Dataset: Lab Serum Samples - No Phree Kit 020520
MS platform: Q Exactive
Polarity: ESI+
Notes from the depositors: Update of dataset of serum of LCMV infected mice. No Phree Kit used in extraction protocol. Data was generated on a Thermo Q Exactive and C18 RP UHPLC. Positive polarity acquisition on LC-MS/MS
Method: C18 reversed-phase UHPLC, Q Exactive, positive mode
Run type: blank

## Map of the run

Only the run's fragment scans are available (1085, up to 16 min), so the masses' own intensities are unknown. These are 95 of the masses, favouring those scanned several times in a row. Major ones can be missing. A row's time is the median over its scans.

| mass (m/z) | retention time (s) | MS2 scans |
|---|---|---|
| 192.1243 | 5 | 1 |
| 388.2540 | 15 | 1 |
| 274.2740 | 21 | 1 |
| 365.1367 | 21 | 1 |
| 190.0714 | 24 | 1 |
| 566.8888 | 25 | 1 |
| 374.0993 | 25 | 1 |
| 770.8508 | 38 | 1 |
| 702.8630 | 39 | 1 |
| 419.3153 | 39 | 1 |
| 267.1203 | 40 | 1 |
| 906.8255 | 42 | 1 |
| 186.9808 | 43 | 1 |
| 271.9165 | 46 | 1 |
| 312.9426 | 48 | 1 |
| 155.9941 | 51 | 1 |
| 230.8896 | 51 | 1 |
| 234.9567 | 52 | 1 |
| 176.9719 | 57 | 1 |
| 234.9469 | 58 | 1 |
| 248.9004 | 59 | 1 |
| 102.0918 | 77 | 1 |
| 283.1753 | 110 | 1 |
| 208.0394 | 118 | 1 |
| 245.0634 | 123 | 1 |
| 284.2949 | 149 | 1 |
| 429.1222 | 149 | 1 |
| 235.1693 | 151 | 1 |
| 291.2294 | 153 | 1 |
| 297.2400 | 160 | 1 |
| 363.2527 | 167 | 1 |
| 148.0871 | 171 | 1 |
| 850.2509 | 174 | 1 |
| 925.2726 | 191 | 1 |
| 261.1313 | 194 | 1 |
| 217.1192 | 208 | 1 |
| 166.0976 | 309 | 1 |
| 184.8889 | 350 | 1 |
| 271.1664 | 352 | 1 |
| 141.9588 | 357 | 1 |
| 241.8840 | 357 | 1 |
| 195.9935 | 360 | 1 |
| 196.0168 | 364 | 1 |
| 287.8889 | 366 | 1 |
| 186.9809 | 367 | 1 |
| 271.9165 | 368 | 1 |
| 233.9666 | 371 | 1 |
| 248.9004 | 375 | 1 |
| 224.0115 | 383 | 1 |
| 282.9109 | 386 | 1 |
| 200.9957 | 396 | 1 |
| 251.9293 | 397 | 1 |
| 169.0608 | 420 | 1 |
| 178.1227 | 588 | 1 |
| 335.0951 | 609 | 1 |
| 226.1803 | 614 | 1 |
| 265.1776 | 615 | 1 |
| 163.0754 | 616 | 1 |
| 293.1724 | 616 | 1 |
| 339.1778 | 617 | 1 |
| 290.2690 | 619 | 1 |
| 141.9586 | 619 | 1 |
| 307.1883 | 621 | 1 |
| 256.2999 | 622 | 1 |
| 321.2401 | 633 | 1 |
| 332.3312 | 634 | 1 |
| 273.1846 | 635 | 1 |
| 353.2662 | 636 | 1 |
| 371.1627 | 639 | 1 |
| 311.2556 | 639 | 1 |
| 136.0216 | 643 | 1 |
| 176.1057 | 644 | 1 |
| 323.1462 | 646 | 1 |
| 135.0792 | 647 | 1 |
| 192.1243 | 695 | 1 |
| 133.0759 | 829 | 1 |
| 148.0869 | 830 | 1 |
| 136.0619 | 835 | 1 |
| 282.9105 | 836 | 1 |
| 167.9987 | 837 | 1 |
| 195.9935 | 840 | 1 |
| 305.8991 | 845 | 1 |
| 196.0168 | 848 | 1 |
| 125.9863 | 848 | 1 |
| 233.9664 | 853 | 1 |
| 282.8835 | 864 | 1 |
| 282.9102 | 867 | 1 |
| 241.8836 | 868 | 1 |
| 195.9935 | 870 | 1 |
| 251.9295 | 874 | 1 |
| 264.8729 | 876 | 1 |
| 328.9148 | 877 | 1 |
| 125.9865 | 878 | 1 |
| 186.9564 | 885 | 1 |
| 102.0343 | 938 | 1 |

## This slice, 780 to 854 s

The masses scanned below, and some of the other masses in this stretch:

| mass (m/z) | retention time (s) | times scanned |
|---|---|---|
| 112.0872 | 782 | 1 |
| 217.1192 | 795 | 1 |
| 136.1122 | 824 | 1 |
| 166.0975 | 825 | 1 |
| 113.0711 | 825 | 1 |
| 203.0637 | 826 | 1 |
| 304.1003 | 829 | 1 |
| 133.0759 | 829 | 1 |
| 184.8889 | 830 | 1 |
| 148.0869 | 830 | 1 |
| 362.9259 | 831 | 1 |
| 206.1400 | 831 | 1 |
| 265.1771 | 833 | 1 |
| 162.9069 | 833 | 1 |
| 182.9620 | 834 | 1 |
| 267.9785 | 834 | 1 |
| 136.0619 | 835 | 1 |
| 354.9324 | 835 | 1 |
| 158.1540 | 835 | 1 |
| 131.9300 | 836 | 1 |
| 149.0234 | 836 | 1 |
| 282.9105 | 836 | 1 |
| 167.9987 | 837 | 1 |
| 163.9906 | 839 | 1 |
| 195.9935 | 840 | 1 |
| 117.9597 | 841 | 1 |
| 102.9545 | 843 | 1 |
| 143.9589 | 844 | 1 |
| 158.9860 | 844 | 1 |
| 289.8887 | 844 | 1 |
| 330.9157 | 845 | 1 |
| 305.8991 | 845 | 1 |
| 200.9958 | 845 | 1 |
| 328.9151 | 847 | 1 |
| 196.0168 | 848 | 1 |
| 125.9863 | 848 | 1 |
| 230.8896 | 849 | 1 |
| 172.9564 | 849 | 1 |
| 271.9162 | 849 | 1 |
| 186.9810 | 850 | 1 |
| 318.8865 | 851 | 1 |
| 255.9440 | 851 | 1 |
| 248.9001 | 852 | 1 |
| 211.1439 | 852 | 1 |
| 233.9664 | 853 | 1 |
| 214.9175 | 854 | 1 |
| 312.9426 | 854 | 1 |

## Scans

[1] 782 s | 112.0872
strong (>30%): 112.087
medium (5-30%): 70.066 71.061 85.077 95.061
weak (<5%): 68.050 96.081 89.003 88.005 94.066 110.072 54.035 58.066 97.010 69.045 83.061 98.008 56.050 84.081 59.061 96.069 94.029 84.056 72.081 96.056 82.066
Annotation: Ion formula C5H10N3+; adduct and structure open.
Peak assignments: 54.035 C3H4N+ (C2H6N2 lost); 56.050 C3H6N+ (C2H4N2 lost); 58.066 C3H8N+ (C2H2N2 lost); 68.050 C4H6N+ (CH4N2 lost); 69.045 C3H5N2+ (C2H5N lost); 70.066 C4H8N+ (CH2N2 lost); 71.061 C3H7N2+ (C2H3N lost); 83.061 C4H7N2+ (CH3N lost); 85.077 C4H9N2+ (HCN lost); 95.061 C5H7N2+ (NH3 lost); 112.087 C5H10N3+ precursor

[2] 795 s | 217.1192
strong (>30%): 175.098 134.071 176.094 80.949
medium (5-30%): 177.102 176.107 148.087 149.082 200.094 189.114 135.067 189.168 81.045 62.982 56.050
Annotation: Ion formula C10H13N6+; adduct and structure open.
Peak assignments: 56.050 C3H6N+ (C7H7N5 lost); 81.045 C4H5N2+ (C6H8N4 lost); 134.071 C7H8N3+ (C3H5N3 lost); 135.067 C6H7N4+ (C4H6N2 lost); 148.087 C8H10N3+ (C2H3N3 lost); 149.082 C7H9N4+ (C3H4N2 lost); 175.098 C9H11N4+ (CH2N2 lost); 176.094 C8H10N5+ (C2H3N lost); 176.107 C9H12N4+•; 200.094 C10H10N5+ (NH3 lost)

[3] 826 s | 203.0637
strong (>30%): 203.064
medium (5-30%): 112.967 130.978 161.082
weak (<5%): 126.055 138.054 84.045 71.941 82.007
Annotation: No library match. No formula scored well.

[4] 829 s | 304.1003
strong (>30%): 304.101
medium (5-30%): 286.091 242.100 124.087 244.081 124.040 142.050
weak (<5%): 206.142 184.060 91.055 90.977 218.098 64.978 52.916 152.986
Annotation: Tentative composition C10H19NNaO8+.
Peak assignments: 91.055 C7H7+; 124.040 C6H6NO2+; 142.050 C6H8NO3+; 184.060 C8H10NO4+; 242.100 C9H17NNaO5+ (CH2O3 lost); 286.091 C10H17NNaO7+ (H2O lost); 304.101 C10H19NNaO8+ precursor

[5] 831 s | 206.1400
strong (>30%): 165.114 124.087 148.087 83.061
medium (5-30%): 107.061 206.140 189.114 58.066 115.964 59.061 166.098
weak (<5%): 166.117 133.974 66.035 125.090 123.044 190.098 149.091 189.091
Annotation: Ion formula C10H16N5+; adduct and structure open.
Peak assignments: 58.066 C3H8N+ (C7H8N4 lost); 59.061 C2H7N2+ (C8H9N3 lost); 83.061 C4H7N2+ (C6H9N3 lost); 107.061 C6H7N2+ (C4H9N3 lost); 124.087 C6H10N3+ (C4H6N2 lost); 148.087 C8H10N3+ (C2H6N2 lost); 165.114 C8H13N4+ (C2H3N lost); 189.114 C10H13N4+ (NH3 lost); 206.140 C10H16N5+ precursor

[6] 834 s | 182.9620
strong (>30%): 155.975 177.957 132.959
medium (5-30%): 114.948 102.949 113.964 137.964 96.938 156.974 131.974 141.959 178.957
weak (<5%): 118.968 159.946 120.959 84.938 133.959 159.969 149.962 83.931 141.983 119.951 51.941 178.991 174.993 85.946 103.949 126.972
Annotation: Likely inorganic or metal-containing ion.

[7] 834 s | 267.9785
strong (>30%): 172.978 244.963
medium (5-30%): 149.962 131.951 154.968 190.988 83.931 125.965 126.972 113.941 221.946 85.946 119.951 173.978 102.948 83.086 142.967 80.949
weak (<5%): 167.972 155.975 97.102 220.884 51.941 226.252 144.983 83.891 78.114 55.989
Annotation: Likely inorganic or metal-containing ion.

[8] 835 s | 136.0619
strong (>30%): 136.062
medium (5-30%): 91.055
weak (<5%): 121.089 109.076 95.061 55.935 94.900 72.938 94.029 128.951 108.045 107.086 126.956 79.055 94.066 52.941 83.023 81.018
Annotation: Tentative composition C5H6N5+. This spectrum alone may not be enough to confirm it.

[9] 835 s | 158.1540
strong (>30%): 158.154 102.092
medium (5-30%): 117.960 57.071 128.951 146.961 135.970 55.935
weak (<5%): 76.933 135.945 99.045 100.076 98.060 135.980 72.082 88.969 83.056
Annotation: C9H20NO+; most likely C9H19NO as [M+H]+. No structure assigned.

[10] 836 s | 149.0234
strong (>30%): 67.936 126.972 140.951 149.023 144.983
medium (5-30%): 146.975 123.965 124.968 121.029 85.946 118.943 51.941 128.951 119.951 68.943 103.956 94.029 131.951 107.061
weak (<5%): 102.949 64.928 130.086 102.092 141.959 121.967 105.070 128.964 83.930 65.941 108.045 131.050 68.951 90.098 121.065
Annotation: Tentative composition C8H5O3+. Some main peaks are unassigned, so the spectrum may be mixed.

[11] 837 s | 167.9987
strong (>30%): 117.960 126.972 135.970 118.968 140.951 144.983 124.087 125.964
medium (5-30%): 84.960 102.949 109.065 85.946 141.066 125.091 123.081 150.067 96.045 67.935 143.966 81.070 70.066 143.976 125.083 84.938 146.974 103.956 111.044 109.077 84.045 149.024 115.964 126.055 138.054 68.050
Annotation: Likely inorganic or metal-containing ion. A better scan would help confirm this.

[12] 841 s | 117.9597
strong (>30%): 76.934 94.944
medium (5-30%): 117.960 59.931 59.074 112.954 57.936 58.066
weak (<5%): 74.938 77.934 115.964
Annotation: Likely inorganic or metal-containing ion.

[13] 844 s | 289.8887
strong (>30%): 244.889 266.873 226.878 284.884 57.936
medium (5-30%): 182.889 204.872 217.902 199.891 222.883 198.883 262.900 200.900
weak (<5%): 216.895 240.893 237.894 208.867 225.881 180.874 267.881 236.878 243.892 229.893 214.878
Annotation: Likely inorganic or metal-containing ion.

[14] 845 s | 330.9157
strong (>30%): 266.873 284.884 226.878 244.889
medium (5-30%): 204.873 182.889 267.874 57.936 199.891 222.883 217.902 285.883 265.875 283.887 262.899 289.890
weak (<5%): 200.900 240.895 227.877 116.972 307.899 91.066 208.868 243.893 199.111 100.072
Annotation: Likely inorganic or metal-containing ion.

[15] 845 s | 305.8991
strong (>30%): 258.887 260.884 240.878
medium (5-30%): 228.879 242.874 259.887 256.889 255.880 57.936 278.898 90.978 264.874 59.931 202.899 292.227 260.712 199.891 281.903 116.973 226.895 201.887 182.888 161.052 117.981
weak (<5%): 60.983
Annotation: Likely inorganic or metal-containing ion.

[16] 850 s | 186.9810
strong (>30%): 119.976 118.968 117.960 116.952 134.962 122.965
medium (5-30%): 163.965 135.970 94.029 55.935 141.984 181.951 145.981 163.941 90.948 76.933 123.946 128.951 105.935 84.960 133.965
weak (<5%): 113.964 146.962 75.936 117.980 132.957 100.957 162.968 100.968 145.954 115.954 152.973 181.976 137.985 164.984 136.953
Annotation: Likely inorganic or metal-containing ion.

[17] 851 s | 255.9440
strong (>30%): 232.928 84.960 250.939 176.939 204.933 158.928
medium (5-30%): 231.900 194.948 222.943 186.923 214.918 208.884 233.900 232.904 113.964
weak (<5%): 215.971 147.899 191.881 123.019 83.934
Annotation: Likely inorganic or metal-containing ion.

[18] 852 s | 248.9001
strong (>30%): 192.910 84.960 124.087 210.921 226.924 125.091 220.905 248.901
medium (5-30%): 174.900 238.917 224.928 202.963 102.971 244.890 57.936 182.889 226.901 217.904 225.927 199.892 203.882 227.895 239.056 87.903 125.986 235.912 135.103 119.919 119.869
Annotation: Likely inorganic or metal-containing ion.

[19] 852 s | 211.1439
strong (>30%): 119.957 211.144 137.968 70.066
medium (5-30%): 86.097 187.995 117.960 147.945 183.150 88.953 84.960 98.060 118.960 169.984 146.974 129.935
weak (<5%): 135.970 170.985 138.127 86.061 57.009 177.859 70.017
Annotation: C11H19N2O2+; most likely C11H18N2O2 as [M+H]+. No structure assigned. Some main peaks are unassigned, so the spectrum may be mixed.

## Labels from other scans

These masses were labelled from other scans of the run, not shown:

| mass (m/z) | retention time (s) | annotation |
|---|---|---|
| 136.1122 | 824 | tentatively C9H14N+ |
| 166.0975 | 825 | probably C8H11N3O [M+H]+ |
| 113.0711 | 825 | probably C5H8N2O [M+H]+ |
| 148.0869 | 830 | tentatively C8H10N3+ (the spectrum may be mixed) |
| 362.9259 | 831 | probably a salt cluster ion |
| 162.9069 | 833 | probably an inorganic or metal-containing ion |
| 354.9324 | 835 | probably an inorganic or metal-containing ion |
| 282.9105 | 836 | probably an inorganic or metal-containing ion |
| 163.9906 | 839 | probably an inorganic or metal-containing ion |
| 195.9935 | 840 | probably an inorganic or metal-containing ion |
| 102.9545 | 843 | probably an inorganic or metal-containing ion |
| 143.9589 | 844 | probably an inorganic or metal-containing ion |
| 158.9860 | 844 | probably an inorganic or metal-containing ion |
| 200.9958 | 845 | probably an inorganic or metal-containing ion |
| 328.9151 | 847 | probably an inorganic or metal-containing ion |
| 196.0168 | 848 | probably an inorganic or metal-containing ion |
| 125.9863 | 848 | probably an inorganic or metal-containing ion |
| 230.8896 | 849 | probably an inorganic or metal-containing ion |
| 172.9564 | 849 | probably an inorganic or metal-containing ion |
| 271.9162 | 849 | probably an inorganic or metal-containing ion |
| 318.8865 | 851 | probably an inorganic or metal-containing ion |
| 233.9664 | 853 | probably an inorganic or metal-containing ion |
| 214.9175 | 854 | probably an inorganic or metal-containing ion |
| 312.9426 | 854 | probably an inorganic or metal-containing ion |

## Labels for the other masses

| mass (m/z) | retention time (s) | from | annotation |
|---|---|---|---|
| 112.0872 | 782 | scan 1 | C5H10N3+ |
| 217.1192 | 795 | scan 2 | C10H13N6+ |
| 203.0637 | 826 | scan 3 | unknown |
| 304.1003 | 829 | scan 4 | tentatively C10H19NNaO8+ |
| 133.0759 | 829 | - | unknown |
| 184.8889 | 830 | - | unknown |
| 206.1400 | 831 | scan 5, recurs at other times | C10H16N5+ (perhaps background, or a peak's tail) |
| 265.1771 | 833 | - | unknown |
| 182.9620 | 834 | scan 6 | probably an inorganic or metal-containing ion |
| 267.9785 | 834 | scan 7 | probably an inorganic or metal-containing ion |
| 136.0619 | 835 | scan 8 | tentatively C5H6N5+ |
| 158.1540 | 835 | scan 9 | probably C9H19NO [M+H]+ |
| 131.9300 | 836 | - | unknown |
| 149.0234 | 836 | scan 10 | tentatively C8H5O3+ (the spectrum may be mixed) |
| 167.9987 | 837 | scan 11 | probably an inorganic or metal-containing ion |
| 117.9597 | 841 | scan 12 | probably an inorganic or metal-containing ion |
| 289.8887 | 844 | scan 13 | probably an inorganic or metal-containing ion |
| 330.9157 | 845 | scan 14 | probably an inorganic or metal-containing ion |
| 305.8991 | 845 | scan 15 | probably an inorganic or metal-containing ion |
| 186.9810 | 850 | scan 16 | probably an inorganic or metal-containing ion |
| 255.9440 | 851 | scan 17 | probably an inorganic or metal-containing ion |
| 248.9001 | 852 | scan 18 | probably an inorganic or metal-containing ion |
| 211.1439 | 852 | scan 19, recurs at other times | probably C11H18N2O2 [M+H]+ (the spectrum may be mixed) (perhaps background, or a peak's tail) |